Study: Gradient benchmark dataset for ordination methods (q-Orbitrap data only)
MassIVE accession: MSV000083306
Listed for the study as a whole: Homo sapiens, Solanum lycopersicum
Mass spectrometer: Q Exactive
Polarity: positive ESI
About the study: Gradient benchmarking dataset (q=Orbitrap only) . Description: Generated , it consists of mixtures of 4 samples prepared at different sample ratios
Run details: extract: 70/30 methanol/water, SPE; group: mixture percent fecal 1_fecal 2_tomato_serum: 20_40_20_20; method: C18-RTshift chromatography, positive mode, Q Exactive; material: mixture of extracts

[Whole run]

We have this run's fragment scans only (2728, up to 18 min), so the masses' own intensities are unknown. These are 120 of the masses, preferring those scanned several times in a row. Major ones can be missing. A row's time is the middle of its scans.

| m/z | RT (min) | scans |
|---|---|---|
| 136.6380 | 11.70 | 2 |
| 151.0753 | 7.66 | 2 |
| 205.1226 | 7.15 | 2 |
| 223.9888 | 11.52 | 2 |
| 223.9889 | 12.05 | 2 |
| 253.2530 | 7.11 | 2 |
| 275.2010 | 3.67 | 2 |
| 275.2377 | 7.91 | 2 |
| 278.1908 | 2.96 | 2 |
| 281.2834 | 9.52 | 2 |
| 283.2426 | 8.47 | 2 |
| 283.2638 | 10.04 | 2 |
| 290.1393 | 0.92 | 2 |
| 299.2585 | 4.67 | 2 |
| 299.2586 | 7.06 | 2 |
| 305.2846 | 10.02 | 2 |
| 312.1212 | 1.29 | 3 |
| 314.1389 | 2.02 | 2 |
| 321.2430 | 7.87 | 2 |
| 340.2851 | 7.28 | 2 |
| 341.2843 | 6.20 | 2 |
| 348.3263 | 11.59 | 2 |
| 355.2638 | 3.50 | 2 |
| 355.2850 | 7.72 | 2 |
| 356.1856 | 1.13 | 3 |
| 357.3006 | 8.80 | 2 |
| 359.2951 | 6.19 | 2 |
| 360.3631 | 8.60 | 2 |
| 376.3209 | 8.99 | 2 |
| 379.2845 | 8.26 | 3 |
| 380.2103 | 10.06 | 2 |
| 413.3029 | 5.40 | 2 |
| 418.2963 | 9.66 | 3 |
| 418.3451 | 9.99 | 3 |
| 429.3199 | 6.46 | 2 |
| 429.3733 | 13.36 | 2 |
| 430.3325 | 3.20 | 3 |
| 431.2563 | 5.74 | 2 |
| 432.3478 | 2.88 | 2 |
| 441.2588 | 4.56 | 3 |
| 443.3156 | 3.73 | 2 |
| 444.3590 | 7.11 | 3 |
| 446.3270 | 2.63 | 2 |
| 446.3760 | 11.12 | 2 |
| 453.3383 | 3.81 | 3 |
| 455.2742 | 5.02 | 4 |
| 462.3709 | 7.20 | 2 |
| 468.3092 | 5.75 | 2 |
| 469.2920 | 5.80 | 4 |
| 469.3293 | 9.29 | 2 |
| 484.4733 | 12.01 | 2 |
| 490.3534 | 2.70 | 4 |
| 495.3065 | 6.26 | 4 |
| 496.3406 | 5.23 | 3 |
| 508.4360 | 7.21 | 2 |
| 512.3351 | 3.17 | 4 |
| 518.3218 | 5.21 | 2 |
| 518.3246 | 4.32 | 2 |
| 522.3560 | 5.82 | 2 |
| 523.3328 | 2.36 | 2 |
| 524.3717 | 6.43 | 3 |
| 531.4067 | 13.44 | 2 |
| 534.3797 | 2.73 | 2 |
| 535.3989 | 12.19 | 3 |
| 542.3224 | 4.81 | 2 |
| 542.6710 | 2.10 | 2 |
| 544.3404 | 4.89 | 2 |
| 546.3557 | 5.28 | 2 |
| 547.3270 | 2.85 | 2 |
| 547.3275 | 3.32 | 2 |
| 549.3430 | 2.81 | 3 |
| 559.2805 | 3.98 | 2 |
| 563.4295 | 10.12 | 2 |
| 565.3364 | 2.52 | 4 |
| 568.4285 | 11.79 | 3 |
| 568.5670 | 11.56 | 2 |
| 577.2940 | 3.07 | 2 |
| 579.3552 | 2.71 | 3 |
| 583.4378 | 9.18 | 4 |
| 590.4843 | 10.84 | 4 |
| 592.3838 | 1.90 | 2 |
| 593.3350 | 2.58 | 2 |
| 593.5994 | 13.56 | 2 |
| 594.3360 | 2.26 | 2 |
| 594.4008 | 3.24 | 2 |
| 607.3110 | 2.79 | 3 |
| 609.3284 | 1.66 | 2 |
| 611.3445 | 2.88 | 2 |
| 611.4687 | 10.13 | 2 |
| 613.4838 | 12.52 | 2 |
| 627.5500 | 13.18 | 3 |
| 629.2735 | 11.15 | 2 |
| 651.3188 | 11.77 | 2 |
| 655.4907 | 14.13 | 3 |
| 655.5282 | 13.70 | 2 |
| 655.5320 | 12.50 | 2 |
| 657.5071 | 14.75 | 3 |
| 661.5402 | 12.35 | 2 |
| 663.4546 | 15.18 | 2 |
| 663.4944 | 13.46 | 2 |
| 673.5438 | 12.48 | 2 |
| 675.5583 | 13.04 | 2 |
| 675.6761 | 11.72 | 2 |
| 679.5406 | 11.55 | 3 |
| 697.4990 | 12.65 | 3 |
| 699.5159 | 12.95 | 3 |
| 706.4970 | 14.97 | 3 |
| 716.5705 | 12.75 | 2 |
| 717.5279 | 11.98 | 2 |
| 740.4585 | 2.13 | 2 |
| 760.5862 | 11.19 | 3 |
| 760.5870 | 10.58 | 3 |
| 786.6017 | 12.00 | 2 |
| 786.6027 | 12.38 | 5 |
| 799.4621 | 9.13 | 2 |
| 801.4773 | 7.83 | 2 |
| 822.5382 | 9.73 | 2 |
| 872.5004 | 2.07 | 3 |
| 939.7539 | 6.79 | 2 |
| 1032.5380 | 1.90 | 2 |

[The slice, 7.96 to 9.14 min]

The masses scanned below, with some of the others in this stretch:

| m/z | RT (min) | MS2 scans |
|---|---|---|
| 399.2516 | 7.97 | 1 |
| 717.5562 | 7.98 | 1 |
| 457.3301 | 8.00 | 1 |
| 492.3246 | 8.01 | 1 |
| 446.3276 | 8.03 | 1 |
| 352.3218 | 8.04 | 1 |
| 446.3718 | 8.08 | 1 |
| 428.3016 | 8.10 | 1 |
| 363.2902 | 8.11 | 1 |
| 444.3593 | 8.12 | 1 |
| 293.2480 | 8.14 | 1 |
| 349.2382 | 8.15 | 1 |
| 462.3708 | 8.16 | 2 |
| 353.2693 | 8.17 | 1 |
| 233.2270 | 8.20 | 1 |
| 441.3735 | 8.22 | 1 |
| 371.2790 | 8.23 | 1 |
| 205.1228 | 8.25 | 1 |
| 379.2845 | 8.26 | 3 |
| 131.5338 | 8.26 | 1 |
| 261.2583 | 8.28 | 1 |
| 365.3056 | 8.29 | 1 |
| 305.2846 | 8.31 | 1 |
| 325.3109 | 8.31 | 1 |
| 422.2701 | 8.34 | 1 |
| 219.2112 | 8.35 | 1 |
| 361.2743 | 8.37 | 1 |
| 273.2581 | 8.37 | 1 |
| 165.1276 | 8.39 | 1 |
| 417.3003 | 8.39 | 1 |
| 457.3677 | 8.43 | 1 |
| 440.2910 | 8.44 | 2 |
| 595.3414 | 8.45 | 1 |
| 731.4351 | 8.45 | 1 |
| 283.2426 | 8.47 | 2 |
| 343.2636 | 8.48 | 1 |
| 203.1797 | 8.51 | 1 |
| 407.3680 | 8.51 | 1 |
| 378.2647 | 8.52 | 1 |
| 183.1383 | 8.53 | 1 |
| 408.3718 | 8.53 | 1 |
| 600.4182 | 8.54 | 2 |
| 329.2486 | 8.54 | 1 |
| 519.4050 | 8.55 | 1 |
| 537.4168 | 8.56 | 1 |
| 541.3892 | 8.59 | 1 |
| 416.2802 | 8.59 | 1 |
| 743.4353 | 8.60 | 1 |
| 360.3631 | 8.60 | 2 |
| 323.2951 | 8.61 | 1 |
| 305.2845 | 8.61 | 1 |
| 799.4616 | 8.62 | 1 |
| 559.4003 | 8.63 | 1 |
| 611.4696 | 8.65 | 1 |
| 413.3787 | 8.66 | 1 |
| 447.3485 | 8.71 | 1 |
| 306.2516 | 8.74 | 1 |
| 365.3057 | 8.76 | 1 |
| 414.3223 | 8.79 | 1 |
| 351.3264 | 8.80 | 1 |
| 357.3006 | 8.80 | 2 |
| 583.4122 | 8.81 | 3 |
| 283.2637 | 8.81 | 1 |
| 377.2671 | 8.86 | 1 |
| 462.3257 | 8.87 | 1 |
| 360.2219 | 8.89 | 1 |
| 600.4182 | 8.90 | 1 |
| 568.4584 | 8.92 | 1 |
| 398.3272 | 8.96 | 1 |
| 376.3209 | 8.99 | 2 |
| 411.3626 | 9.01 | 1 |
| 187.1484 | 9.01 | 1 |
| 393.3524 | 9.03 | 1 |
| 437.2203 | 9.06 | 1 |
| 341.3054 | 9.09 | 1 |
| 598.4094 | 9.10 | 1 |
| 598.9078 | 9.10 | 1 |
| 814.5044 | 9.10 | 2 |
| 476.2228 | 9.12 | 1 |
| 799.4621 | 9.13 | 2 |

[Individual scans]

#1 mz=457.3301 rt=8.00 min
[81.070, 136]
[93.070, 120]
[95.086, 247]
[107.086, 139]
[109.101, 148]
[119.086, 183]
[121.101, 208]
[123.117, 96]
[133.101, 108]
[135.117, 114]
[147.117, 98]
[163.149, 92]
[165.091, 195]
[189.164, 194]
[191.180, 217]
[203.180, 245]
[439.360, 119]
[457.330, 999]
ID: Small ions: 119.086 C9H11+, 109.101 C8H13+, 107.086 C8H11+, 95.086 C7H11+, 81.070 C6H9+. Candidate ion formulas, none certain: C27H46NaO4+, score 0.09. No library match.

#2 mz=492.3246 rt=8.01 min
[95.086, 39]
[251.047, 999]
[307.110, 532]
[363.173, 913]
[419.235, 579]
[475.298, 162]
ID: Precursor loses NH3 to 475.298. Peaks explained: 419.235 C24H36O4P+, 363.173 C20H28O4P+, 251.047 C12H12O4P+. [M+NH4]+ of C28H43O4P; a weak lead is bis(2,4-ditert-butylphenyl) hydrogen phosphate, CC(C)(C)c1ccc(OP(=O)(O)Oc2ccc(C(C)(C)C)cc2C(C)(C)C)c(C(C)(C)C)c1 or something close to it.
Ranked candidates for C28H43O4P [M+NH4]+: bis(2,4-ditert-butylphenyl) hydrogen phosphate, CC(C)(C)c1ccc(OP(=O)(O)Oc2ccc(C(C)(C)C)cc2C(C)(C)C)c(C(C)(C)C)c1 49%; bis(2,6-ditert-butylphenyl) hydrogen phosphate, CC(C)(C)c1cccc(C(C)(C)C)c1OP(=O)(O)Oc1c(C(C)(C)C)cccc1C(C)(C)C 4%; bis(3,5-ditert-butylphenyl) hydrogen phosphate, CC(C)(C)c1cc(OP(=O)(O)Oc2cc(C(C)(C)C)cc(C(C)(C)C)c2)cc(C(C)(C)C)c1 3%; something else 44%

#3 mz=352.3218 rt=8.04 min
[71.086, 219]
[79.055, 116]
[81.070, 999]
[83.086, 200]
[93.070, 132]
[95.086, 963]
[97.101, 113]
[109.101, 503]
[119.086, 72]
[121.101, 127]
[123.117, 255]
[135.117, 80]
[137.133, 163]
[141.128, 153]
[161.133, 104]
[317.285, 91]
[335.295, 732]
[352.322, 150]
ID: Precursor loses NH3 to 335.295. Fragments: 335.295 C22H39O2+, 109.101 C8H13+, 95.086 C7H11+, 81.070 C6H9+. C22H42NO2+; most likely C22H38O2 as [M+NH4]+. No structure assigned.

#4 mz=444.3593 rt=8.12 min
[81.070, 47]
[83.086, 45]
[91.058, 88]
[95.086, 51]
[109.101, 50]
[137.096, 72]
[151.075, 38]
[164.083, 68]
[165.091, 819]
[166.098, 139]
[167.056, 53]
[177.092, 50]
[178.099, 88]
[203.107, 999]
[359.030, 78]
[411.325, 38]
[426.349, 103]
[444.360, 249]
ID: Precursor loses H2O to 426.349. Candidate ion formulas, none certain: C27H46N3O2+, score 0.89. If right, neutral C27H45N3O2, [M+H]+. Under C27H46N3O2+: fragment formulas: 426.349 C27H44N3O+, 203.107 C13H15O2+, 166.098 C8H12N3O+, 165.091 C10H13O2+. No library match.

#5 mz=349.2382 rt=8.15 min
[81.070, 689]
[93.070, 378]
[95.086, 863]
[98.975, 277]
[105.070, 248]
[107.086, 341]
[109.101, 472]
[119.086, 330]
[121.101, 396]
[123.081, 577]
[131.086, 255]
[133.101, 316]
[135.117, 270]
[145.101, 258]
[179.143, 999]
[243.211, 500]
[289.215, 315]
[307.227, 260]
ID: Precursor loses C2H2O to 307.227. The ion is C21H33O4+. This scan alone may not settle the call.

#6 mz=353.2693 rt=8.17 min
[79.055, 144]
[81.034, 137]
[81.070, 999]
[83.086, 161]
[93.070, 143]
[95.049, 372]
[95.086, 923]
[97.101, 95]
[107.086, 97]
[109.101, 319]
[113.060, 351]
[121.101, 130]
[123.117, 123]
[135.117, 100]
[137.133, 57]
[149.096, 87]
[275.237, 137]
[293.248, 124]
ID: Assigned ions: 113.060 C6H9O2+, 109.101 C8H13+, 95.086 C7H11+, 95.049 C6H7O+, 83.086 C6H11+, 81.070 C6H9+. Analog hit: Avocadene 1-acetate | C=CCCCCCCCCCCCC(O)CC(O)COC(C)=O | [M+H-H2O]+ | delta +42.0106 | +C2H2O. (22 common, 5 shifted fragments) That gives C21H37O4+. Likely change: an acetyl group added. The formula is firmer than the structure.

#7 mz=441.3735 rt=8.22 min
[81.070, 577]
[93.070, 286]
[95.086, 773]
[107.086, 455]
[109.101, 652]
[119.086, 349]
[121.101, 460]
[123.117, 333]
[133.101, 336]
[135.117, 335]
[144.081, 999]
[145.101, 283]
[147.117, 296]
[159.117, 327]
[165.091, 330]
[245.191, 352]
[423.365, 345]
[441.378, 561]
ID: Small ions: 144.081 C10H10N+, 109.101 C8H13+, 107.086 C8H11+, 95.086 C7H11+, 81.070 C6H9+. Formula: undetermined. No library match.

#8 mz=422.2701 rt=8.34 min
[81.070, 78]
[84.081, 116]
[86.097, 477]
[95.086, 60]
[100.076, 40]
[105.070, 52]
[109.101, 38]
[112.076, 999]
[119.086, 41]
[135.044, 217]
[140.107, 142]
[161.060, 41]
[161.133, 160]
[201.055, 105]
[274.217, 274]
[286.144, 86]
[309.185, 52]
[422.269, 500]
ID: Fragment formulas: 274.217 C18H28NO+, 135.044 C8H7O2+, 112.076 C6H10NO+, 86.097 C5H12N+. Tentative composition C27H36NO3+.

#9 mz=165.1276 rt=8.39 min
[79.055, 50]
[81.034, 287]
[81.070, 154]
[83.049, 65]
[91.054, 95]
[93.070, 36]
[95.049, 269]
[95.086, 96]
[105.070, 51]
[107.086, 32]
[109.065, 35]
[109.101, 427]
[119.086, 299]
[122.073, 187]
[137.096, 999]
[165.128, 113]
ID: Fragment formulas: 137.096 C9H13O+, 119.086 C9H11+, 109.101 C8H13+. The ion is C11H17O+.

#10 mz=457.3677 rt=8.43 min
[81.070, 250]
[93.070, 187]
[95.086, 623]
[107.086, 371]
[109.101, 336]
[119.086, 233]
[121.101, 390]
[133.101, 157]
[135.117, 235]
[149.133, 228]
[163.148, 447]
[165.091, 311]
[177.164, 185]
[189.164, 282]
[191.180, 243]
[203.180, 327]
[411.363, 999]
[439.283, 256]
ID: Assigned ions: 411.363 C29H47O+, 203.180 C15H23+, 163.148 C12H19+, 109.101 C8H13+, 107.086 C8H11+, 95.086 C7H11+. C30H49O3+; most likely C30H48O3 as [M+H]+. No structure assigned.

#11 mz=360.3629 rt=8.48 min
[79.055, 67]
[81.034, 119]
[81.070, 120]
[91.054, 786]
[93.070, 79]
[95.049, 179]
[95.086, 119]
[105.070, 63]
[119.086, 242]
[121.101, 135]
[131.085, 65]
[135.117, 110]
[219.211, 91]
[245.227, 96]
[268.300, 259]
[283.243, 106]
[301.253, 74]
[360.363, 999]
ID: Likely Cetalkonium, CCCCCCCCCCCCCCCC[N+](C)(C)Cc1ccccc1 or a close isomer (C25H46N, [M]+).

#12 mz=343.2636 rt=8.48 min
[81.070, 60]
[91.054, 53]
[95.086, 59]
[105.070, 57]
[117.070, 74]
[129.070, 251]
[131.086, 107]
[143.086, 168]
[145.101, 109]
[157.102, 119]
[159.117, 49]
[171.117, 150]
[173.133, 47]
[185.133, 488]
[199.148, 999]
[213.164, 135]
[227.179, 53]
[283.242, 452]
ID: Assigned ions: 283.242 C21H31+, 199.148 C15H19+, 185.133 C14H17+, 129.070 C10H9+. The ion is C23H35O2+.
Ranked candidates for C23H38O4 [M+H-2H2O]+: Meteneprost, C=C1CC(O)C(C=CC(O)C(C)(C)CCCC)C1CC=CCCCC(=O)O 11%; something else 89%

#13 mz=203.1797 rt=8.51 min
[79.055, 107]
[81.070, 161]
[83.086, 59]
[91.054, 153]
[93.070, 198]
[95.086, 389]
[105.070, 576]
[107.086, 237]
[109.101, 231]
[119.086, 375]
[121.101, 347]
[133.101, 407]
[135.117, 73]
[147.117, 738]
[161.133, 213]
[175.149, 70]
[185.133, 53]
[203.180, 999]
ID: Assigned product ions: 147.117 C11H15+, 105.070 C8H9+. The ion is C15H23+.

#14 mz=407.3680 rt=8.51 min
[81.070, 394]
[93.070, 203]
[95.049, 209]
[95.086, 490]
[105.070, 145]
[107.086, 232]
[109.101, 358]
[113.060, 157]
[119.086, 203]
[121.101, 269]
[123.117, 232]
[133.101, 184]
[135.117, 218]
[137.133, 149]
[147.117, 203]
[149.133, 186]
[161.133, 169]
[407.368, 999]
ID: Fragments: 123.117 C9H15+, 109.101 C8H13+, 107.086 C8H11+, 95.086 C7H11+, 93.070 C7H9+, 81.070 C6H9+. The ion is C30H47+.

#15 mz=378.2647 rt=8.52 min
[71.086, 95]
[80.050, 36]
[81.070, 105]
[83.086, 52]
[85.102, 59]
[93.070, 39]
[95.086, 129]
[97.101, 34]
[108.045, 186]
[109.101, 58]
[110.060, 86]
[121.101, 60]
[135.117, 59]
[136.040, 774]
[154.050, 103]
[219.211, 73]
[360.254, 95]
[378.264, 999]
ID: Peaks explained: 136.040 C7H6NO2+, 108.045 C6H6NO+, 95.086 C7H11+, 81.070 C6H9+. The ion is C22H36NO4+. Class: Benzene and substituted derivatives.

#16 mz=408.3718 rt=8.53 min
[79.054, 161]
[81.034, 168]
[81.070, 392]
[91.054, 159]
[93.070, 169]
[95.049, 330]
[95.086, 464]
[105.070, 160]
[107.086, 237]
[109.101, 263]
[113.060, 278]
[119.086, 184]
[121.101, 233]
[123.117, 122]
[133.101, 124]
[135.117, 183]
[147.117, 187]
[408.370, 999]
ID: The ion is C30H47+. What was isolated is the M+1 isotope of that ion.

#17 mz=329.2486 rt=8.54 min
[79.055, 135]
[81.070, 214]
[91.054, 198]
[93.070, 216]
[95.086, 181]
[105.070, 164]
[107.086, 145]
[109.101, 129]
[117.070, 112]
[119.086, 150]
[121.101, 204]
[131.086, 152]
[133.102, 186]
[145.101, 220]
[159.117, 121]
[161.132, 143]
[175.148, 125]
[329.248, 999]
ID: Assigned ions: 145.101 C11H13+, 93.070 C7H9+, 91.054 C7H7+, 81.070 C6H9+. The ion is C22H33O2+. Class: Fatty Acyls.

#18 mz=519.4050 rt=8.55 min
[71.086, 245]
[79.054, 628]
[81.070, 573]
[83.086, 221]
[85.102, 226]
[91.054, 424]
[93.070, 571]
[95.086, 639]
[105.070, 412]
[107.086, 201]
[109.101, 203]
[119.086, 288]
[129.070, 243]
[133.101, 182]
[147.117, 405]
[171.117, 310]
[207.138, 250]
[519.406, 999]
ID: Fragment formulas: 95.086 C7H11+, 93.070 C7H9+, 81.070 C6H9+, 79.054 C6H7+. Tentative composition C32H55O5+.

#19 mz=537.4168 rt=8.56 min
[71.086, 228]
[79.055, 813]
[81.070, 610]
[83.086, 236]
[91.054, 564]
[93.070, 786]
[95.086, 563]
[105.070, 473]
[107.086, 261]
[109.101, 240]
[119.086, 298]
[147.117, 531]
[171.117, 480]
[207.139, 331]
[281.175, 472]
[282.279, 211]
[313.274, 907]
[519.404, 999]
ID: Peaks explained: 519.404 C32H55O5+, 313.274 C19H37O3+, 79.055 C6H7+. Tentative composition C32H57O6+.

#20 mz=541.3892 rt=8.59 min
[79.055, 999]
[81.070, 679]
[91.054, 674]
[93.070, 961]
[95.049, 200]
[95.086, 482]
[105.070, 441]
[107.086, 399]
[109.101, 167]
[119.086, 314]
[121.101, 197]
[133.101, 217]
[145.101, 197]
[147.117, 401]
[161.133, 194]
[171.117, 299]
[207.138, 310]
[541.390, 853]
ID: Fragment formulas: 93.070 C7H9+, 81.070 C6H9+, 79.055 C6H7+. The ion is C34H53O5+.

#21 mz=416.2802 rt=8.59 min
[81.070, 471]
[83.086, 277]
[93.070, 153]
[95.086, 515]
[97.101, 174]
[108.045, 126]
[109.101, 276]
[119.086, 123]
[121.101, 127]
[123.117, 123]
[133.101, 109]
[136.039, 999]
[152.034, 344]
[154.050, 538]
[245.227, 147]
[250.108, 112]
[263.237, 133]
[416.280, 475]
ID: Assigned ions: 154.050 C7H8NO3+, 136.039 C7H6NO2+, 95.086 C7H11+. C25H38NO4+; most likely C25H37NO4 as [M+H]+. No structure assigned.

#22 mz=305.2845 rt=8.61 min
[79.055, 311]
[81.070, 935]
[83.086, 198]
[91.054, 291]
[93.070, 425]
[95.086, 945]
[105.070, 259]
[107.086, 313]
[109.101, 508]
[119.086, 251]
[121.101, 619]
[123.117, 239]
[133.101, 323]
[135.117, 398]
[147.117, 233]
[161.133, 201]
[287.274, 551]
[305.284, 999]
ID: Fragment formulas: 95.086 C7H11+, 81.070 C6H9+. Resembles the [M+H-H2O]+ spectrum of FA 18:2 (m/z 263.2369); the precursor differs by +C3H6. 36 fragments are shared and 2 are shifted. Ion formula C21H37O+. Reads as C3H6 more (longer chain).

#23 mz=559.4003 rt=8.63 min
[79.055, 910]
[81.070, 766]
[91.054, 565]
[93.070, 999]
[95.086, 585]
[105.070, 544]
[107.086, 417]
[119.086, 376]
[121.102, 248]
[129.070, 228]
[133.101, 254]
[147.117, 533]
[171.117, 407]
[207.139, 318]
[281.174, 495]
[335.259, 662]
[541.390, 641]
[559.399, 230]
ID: Fragment formulas: 93.070 C7H9+, 79.055 C6H7+. Tentative composition C34H55O6+.

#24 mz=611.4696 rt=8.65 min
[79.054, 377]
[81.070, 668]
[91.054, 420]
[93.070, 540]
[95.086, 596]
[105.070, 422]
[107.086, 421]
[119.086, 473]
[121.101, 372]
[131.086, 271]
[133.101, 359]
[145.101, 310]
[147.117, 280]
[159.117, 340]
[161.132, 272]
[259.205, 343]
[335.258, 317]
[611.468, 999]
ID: Tentative composition C39H63O5+. This scan alone may not settle the call.

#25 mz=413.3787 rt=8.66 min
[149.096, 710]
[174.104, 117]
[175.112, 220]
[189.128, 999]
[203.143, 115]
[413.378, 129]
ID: Assigned product ions: 203.143 C14H19O+, 189.128 C13H17O+, 175.112 C12H15O+, 149.096 C10H13O+. The ion is C29H49O+.

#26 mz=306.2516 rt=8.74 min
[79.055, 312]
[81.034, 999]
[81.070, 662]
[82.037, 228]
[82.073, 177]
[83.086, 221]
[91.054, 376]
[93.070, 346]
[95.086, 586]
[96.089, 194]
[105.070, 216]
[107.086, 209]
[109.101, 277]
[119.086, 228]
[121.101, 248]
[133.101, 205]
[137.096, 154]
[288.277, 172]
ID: The ion is C20H33O2+. What was isolated is the M+1 isotope of that ion.

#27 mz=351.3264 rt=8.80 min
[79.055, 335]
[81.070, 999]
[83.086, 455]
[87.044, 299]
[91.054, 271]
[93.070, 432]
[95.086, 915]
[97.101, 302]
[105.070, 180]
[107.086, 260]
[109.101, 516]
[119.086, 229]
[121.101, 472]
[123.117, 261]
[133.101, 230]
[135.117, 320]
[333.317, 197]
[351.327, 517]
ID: Assigned product ions: 109.101 C8H13+, 95.086 C7H11+, 81.070 C6H9+. Level 3: related to FA 20:2, with +C3H6 (+42.0470 Da). (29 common, 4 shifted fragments) Formula C23H42O2, [M+H]+. Most simply C3H6 more (longer chain), position undetermined. The scaffold is a hypothesis.

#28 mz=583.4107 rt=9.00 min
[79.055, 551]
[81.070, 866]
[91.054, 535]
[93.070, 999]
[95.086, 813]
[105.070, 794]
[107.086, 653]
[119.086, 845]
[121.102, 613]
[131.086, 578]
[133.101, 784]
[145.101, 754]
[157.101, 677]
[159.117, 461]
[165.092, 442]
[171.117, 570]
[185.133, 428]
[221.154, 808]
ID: Small ions: 119.086 C9H11+, 105.070 C8H9+, 95.086 C7H11+, 93.070 C7H9+, 81.070 C6H9+. Candidate ion formulas, none certain: C35H55N2O5+, score 0.26. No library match.

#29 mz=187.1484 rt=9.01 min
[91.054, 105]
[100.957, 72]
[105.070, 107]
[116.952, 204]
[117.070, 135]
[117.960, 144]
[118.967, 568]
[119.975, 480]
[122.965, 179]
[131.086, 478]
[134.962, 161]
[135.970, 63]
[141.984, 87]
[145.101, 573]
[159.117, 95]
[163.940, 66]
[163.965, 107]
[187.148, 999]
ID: Precursor loses C2H4 to 159.117, C3H6 to 145.101, C4H8 to 131.086. Tentative composition C14H19+.

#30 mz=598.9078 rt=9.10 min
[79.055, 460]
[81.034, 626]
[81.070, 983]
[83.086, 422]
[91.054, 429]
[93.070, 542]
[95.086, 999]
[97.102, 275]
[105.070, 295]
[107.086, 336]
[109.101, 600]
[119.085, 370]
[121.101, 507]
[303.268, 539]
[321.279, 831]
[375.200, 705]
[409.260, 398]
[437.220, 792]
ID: Small ions: 109.101 C8H13+, 95.086 C7H11+, 93.070 C7H9+, 81.070 C6H9+, 81.034 C5H5O+. Formula: undetermined. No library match.

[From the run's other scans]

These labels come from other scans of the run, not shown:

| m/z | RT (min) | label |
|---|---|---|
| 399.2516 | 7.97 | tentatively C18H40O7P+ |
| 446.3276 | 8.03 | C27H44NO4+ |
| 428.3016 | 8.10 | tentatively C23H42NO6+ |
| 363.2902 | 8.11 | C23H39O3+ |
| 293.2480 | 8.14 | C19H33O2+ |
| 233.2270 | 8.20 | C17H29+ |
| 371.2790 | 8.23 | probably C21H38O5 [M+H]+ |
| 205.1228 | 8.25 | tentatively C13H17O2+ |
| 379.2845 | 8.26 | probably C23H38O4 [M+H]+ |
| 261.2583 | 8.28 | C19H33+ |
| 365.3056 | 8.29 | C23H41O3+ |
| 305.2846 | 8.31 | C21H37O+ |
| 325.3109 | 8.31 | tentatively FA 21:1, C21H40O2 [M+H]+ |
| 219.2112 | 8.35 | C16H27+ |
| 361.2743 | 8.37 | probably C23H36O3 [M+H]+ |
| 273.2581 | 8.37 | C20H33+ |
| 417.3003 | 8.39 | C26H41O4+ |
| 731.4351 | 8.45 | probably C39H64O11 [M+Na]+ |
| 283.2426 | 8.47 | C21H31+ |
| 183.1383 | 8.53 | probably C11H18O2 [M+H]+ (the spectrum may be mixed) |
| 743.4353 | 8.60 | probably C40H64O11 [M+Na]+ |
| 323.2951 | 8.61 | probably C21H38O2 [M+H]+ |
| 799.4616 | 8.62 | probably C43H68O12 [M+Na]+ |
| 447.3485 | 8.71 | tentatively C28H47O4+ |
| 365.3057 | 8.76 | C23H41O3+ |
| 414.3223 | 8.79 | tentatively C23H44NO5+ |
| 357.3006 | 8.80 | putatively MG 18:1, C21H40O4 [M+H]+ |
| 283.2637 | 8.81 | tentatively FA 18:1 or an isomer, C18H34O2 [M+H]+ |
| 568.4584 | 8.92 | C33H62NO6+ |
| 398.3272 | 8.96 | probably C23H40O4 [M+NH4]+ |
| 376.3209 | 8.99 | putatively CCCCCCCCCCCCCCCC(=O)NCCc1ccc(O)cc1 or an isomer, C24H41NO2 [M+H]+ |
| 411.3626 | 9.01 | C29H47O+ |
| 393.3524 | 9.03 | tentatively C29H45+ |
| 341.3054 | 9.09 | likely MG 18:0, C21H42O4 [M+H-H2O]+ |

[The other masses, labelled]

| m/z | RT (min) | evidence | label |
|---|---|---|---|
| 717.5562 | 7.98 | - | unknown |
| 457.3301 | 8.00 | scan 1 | unknown |
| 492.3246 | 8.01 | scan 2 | tentatively bis(2,4-ditert-butylphenyl) hydrogen phosphate or an isomer, C28H43O4P [M+NH4]+, usually a lab contaminant |
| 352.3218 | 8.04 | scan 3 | probably C22H38O2 [M+NH4]+ |
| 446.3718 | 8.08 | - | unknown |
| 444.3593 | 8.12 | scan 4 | unknown |
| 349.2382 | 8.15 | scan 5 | probably C21H33O4+ |
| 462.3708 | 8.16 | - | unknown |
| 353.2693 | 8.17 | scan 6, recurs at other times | C21H37O4+ (perhaps background, or a peak's tail) |
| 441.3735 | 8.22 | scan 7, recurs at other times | unknown (perhaps background, or a peak's tail) |
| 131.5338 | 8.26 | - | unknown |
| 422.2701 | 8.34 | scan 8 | tentatively C27H36NO3+ |
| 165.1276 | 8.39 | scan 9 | C11H17O+ |
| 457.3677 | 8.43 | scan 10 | probably C30H48O3 [M+H]+ |
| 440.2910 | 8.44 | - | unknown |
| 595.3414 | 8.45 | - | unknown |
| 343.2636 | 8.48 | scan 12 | C23H35O2+ |
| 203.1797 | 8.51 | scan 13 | C15H23+ |
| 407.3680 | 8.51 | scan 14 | C30H47+ |
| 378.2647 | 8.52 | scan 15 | C22H36NO4+ |
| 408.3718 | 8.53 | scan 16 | perhaps an isotope peak of C30H47+ |
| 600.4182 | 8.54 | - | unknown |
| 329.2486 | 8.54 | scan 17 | C22H33O2+ |
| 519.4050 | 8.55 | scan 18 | tentatively C32H55O5+ |
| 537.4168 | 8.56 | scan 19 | tentatively C32H57O6+ |
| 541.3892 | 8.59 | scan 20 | C34H53O5+ |
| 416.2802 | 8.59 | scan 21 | probably C25H37NO4 [M+H]+ |
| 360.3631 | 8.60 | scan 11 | likely Cetalkonium or an isomer, C25H46N [M]+, usually a lab contaminant |
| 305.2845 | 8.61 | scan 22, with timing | probably [M+H-H2O]+ of the molecule that gives 323.2951 (C21H38O2) |
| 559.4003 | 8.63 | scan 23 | tentatively C34H55O6+ |
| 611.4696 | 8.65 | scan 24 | tentatively C39H63O5+ |
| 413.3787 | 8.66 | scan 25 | C29H49O+ |
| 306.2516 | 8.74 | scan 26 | perhaps an isotope peak of C20H33O2+ |
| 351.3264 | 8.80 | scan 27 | probably C23H42O2 [M+H]+ |
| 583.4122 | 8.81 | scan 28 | unknown |
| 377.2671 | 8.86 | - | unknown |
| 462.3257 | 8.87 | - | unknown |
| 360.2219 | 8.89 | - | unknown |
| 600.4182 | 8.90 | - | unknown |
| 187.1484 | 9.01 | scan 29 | tentatively C14H19+ |
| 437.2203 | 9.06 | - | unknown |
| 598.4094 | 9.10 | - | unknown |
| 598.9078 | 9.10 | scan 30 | unknown |
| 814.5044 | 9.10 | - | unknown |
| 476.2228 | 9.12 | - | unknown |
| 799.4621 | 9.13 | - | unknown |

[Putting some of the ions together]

- At 8.61 min, 2 masses probably come from one molecule, C21H38O2: 323.2951 [M+H]+ and 305.2845 [M+H-H2O]+.